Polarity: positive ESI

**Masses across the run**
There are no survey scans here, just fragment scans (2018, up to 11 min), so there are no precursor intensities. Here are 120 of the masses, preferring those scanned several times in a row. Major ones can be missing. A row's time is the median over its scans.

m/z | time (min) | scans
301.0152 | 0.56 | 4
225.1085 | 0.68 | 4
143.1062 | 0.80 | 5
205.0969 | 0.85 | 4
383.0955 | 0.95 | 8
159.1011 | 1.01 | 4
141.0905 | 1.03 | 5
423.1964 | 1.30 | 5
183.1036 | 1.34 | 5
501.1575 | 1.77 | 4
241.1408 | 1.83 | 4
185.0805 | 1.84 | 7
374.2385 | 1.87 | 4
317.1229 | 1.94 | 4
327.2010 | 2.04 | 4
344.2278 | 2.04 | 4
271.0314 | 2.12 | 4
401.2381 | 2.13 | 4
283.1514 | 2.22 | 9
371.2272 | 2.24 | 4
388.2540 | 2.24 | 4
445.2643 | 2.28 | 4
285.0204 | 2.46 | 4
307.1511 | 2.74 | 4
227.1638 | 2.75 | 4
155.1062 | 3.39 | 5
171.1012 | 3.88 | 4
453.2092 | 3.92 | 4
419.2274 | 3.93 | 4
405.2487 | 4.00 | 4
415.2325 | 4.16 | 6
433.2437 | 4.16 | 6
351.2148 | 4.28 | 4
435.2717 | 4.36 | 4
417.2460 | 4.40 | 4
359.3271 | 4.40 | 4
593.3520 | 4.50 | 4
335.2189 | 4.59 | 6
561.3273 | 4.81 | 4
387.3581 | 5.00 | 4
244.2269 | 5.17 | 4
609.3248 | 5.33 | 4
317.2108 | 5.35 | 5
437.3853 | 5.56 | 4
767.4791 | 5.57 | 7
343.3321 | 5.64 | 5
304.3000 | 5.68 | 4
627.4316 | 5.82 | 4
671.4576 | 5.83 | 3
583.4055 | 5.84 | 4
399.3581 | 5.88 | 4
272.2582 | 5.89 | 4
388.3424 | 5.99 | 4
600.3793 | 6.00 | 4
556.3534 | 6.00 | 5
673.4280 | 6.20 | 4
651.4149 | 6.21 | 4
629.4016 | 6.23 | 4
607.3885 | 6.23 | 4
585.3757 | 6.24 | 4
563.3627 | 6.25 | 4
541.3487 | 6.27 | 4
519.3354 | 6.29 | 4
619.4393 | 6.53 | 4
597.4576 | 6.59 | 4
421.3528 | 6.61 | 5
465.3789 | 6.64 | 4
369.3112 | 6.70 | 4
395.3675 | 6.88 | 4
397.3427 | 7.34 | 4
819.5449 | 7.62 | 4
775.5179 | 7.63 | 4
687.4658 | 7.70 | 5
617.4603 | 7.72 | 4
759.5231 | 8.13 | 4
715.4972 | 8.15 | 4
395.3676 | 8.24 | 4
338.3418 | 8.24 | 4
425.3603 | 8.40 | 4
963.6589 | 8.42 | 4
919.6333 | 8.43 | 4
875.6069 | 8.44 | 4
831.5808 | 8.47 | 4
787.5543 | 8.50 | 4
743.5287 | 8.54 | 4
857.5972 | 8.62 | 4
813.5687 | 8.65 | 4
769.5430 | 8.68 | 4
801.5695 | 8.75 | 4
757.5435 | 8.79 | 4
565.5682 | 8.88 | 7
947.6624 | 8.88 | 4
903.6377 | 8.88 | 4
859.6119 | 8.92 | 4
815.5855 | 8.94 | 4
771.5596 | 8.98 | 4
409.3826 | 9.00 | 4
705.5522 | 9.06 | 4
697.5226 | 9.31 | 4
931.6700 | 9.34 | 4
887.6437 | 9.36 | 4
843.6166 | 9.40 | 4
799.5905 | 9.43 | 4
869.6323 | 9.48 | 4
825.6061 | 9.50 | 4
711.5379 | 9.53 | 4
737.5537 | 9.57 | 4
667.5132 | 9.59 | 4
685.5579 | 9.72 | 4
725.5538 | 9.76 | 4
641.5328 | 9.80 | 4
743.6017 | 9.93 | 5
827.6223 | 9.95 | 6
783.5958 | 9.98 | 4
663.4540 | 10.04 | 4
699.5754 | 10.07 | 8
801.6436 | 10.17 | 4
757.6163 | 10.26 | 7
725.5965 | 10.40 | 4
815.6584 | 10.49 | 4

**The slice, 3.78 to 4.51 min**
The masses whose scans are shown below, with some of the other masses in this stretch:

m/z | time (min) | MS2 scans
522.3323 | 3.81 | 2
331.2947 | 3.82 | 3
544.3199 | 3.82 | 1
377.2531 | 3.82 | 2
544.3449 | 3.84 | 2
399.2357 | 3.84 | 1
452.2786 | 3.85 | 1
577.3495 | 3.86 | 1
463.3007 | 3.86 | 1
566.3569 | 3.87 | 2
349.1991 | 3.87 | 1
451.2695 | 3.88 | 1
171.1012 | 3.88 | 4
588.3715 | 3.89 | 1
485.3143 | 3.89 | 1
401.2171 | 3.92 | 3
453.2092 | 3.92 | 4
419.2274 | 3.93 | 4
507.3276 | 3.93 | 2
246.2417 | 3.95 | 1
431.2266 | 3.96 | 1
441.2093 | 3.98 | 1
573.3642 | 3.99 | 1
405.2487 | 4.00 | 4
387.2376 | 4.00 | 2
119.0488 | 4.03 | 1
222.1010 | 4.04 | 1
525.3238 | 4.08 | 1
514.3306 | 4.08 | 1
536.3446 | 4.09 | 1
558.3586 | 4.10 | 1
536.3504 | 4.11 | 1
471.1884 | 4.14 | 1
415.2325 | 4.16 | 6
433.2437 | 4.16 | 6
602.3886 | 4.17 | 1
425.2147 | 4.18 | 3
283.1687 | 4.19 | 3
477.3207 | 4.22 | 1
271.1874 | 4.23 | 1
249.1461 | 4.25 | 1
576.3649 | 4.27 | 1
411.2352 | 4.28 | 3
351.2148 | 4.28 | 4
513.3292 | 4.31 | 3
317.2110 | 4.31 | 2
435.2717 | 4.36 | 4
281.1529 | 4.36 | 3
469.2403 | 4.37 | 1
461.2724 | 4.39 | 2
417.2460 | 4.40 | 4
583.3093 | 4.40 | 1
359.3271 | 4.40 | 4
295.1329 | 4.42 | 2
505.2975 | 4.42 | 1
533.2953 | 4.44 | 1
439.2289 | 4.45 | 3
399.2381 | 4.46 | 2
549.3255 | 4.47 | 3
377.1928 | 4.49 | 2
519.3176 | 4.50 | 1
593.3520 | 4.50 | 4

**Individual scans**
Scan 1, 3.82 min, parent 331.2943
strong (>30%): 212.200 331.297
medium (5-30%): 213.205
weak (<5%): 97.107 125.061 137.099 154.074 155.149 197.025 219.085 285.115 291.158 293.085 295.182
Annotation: Best ion formula, uncertain: C18H39N2O3+. A better scan would help confirm this. (p = 0.80).
Candidates for C18H39N2O3 [M]+, with the chance of each: CCCCCCCCCC(=O)NCCC[N+](C)(C)CC(O)CO, p=0.36; other, p=0.64
Peak assignments: m/z 331.297 C18H39N2O3+ (precursor); m/z 212.200 C13H26NO+

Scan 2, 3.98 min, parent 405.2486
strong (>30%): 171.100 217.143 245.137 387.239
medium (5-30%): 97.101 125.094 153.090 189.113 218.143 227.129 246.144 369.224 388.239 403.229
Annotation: Best ion formula, uncertain: C20H37O8+. A better scan would help confirm this. (p = 0.79).
Peak assignments: m/z 369.224 C20H33O6+ (loss of 2 H2O); m/z 245.137 C12H21O5+; m/z 217.143 C11H21O4+; m/z 171.100 C9H15O3+; m/z 153.090 C9H13O2+; m/z 97.101 C7H13+

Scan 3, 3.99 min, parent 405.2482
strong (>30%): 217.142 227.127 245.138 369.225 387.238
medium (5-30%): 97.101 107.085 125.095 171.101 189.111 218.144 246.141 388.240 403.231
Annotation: The ion is C20H37O8+. (p = 1.00).
Peak assignments: m/z 387.238 C20H35O7+ (loss of H2O); m/z 369.225 C20H33O6+ (loss of 2 H2O); m/z 245.138 C12H21O5+; m/z 227.127 C12H19O4+; m/z 217.142 C11H21O4+; m/z 189.111 C9H17O4+; m/z 171.101 C9H15O3+; m/z 125.095 C8H13O+; m/z 107.085 C8H11+; m/z 97.101 C7H13+

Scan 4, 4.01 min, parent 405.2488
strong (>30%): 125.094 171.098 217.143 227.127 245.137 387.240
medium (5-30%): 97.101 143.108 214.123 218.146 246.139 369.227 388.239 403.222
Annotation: Best ion formula, uncertain: C20H37O8+. A better scan would help confirm this.

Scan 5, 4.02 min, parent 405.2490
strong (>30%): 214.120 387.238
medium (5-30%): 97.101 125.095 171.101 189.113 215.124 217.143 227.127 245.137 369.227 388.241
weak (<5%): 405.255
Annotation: Best ion formula, uncertain: C20H37O8+. A better scan would help confirm this. (p = 0.78).
Peak assignments: m/z 387.238 C20H35O7+ (loss of H2O); m/z 369.227 C20H33O6+ (loss of 2 H2O); m/z 245.137 C12H21O5+; m/z 227.127 C12H19O4+; m/z 217.143 C11H21O4+; m/z 171.101 C9H15O3+; m/z 125.095 C8H13O+; m/z 97.101 C7H13+

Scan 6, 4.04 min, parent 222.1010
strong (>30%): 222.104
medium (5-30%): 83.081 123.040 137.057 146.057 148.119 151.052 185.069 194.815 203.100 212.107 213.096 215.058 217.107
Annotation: No confident formula. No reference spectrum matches.

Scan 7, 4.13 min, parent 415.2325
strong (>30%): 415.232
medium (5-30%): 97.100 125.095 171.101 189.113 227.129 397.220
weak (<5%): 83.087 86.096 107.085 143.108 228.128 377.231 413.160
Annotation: Best ion formula, uncertain: C21H35O8+.
Peak assignments: m/z 415.232 C21H35O8+ (precursor); m/z 397.220 C21H33O7+ (loss of H2O); m/z 171.101 C9H15O3+; m/z 125.095 C8H13O+; m/z 107.085 C8H11+; m/z 97.100 C7H13+

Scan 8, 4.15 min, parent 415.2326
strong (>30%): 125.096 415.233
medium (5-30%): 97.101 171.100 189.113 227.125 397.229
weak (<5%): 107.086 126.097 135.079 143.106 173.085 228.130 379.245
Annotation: Best ion formula, uncertain: C21H35O8+. A better scan would help confirm this.

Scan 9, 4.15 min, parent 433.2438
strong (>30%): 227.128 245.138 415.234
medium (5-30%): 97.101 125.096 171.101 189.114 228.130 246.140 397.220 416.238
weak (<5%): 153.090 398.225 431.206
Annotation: Best ion formula, uncertain: C21H37O9+. A better scan would help confirm this. (p = 0.74).
Peak assignments: m/z 397.220 C21H33O7+ (loss of 2 H2O); m/z 245.138 C12H21O5+; m/z 171.101 C9H15O3+; m/z 153.090 C9H13O2+; m/z 125.096 C8H13O+; m/z 97.101 C7H13+

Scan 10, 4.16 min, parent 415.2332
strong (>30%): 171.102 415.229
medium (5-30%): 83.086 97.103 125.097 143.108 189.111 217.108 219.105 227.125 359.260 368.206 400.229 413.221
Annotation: Best ion formula, uncertain: C21H35O8+. A better scan would help confirm this.

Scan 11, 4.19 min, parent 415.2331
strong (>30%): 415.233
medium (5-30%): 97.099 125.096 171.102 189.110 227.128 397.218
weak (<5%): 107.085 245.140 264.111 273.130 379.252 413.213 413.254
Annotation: The ion is C21H35O8+. This ion alone may not settle the call.

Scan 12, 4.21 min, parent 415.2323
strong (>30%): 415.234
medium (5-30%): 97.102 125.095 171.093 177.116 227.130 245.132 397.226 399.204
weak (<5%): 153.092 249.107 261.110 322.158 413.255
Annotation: No confident formula. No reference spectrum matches.

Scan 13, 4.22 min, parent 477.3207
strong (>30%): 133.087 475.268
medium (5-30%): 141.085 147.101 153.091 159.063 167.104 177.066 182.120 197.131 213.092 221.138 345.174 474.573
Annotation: Best ion formula, uncertain: C28H45O6+.

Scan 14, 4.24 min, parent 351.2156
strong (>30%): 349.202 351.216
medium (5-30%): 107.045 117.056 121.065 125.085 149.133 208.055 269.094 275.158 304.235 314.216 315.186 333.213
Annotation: Best ion formula, uncertain: C20H31O5+. A better scan would help confirm this.

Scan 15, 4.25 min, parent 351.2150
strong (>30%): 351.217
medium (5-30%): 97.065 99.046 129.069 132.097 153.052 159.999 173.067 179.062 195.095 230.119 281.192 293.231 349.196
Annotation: Best ion formula, uncertain: C20H31O5+. A better scan would help confirm this.

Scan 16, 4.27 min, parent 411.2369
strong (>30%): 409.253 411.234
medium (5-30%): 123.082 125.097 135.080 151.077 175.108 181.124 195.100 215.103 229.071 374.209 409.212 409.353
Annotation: Best ion formula, uncertain: C22H35O7+. A better scan would help confirm this.

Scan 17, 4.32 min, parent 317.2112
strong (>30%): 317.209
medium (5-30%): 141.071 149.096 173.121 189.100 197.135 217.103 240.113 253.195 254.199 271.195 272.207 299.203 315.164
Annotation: Best ion formula, uncertain: C20H29O3+.

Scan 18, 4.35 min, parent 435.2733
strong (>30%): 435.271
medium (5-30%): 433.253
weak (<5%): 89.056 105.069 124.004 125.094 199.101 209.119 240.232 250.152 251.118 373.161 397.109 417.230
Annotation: Best ion formula, uncertain: C23H40NaO6+. A better scan would help confirm this.

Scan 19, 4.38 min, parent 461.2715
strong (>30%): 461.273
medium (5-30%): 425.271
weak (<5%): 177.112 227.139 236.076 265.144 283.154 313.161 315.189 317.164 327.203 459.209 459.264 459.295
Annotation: Best ion formula, uncertain: C21H42NaO9+. This spectrum alone may not be enough to confirm it.

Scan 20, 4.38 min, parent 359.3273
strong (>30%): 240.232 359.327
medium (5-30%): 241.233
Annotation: [M]+ of C20H43N2O3; a weak lead is CCCCCCCCCCCC(=O)NCCC[N+](C)(C)CC(O)CO or something close to it. A better scan would help confirm this. (p = 0.69).
Peak assignments: m/z 359.327 C20H43N2O3+ (precursor); m/z 240.232 C15H30NO+

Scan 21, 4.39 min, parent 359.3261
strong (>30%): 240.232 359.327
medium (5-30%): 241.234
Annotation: [M]+ of C20H43N2O3; probably CCCCCCCCCCCC(=O)NCCC[N+](C)(C)CC(O)CO or a near isomer. (p = 0.74). Likely class: Fatty Acyls.
Peak assignments: m/z 359.327 C20H43N2O3+ (precursor); m/z 240.232 C15H30NO+

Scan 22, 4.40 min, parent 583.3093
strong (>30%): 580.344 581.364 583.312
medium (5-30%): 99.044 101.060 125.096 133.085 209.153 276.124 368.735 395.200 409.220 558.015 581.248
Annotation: Low-mass fragments fit 133.085 C6H13O3+, 125.096 C8H13O+, 101.060 C5H9O2+, 99.044 C5H7O2+. Possible markers: 133.085 (polyethylene glycol unit). No confident formula. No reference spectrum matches.

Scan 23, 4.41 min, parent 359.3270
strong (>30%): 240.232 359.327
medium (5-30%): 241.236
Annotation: [M]+ of C20H43N2O3; probably CCCCCCCCCCCC(=O)NCCC[N+](C)(C)CC(O)CO or a near isomer. (p = 0.74).
Peak assignments: m/z 359.327 C20H43N2O3+ (precursor); m/z 240.232 C15H30NO+

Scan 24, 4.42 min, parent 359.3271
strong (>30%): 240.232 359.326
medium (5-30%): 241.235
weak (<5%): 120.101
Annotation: [M]+ of C20H43N2O3; probably CCCCCCCCCCCC(=O)NCCC[N+](C)(C)CC(O)CO or a near isomer. (p = 0.74). Likely class: Fatty Acyls.
Peak assignments: m/z 359.326 C20H43N2O3+ (precursor); m/z 240.232 C15H30NO+

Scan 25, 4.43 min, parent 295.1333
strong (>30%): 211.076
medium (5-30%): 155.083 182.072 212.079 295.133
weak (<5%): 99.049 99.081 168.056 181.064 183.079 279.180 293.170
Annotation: Best ion formula, uncertain: C19H19O3+. A better scan would help confirm this. (p = 0.85).
Peak assignments: m/z 295.133 C19H19O3+ (precursor); m/z 211.076 C14H11O2+ (loss of C5H8O)

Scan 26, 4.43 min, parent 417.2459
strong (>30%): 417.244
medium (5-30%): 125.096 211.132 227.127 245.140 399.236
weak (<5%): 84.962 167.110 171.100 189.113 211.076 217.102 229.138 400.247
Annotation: Low-mass fragments fit 125.096 C8H13O+. No confident formula. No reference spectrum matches.

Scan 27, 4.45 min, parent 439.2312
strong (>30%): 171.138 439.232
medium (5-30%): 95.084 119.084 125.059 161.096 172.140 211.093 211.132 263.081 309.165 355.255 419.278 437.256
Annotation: Low-mass fragments fit 125.059 C7H9O2+. No confident formula. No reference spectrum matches.

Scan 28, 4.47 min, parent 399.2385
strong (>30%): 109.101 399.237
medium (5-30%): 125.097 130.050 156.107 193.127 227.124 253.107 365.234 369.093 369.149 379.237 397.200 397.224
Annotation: Best ion formula, uncertain: C21H35O7+. A better scan would help confirm this.

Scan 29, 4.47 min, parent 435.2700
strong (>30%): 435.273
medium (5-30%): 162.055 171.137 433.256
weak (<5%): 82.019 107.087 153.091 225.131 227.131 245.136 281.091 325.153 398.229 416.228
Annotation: Best ion formula, uncertain: C23H40NaO6+. A better scan would help confirm this.

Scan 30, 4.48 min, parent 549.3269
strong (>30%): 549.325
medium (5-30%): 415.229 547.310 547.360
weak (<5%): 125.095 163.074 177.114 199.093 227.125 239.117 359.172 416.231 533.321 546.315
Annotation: No confident formula. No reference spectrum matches.

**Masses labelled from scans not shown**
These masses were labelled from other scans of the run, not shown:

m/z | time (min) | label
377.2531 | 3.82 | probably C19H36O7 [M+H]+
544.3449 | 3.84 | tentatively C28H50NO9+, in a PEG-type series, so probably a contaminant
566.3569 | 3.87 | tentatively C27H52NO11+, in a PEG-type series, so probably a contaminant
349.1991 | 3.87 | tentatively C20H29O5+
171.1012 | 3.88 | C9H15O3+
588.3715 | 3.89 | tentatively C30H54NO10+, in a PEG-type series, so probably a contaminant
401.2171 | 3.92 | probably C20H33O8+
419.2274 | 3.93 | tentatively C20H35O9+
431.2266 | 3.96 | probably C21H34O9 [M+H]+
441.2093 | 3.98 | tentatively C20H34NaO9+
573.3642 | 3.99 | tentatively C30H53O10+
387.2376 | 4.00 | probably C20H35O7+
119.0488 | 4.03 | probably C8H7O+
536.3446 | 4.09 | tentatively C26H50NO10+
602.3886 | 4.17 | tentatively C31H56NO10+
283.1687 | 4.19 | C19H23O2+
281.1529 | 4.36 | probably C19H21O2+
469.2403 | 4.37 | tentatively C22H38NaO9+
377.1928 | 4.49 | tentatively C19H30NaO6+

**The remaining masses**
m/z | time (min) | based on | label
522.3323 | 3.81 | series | likely a PEG-type polymer or detergent, in a series with steps of C2H4O
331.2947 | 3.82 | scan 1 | tentatively C18H39N2O3+
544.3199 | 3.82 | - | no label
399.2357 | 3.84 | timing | probably [M+Na]+ of the molecule that gives 377.2531 (C19H36O7)
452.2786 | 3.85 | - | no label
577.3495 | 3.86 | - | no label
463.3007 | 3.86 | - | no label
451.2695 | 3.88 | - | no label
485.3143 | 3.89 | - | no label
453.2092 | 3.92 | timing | probably [M+Na]+ of the molecule that gives 431.2266 (C21H34O9)
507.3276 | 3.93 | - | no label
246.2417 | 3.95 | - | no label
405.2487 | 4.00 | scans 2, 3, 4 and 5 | tentatively C20H37O8+
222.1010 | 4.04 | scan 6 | no label
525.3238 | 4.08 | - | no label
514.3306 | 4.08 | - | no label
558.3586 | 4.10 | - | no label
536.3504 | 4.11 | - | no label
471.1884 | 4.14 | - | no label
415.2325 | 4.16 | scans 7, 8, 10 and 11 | tentatively C21H35O8+
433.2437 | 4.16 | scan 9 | tentatively C21H37O9+
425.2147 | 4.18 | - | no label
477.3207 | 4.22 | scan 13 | tentatively C28H45O6+
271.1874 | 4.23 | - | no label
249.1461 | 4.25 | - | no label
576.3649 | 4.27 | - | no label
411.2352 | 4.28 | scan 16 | tentatively C22H35O7+
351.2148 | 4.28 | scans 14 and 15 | tentatively C20H31O5+
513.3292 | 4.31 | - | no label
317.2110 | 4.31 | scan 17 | tentatively C20H29O3+
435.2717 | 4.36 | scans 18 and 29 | tentatively C23H40NaO6+
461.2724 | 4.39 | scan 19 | tentatively C21H42NaO9+, in a PEG-type series, so probably a contaminant
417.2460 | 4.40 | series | likely a PEG-type polymer or detergent, in a series with steps of C2H4O
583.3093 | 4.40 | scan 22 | no label
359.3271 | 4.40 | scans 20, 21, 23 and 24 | likely CCCCCCCCCCCC(=O)NCCC[N+](C)(C)CC(O)CO or an isomer, C20H43N2O3 [M]+, usually a lab contaminant
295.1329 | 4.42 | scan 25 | tentatively C19H19O3+
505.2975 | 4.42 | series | likely a PEG-type polymer or detergent, in a series with steps of C2H4O
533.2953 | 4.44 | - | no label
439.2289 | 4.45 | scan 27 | no label
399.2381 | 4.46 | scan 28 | tentatively C21H35O7+
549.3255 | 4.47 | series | likely a PEG-type polymer or detergent, in a series with steps of C2H4O
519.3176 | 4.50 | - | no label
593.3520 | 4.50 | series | likely a PEG-type polymer or detergent, in a series with steps of C2H4O

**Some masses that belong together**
- At 3.82 min, 2 masses probably come from one molecule, C19H36O7: 377.2531 [M+H]+ and 399.2357 [M+Na]+.
- At 3.96 min, 2 masses probably come from one molecule, C21H34O9: 431.2266 [M+H]+ and 453.2092 [M+Na]+.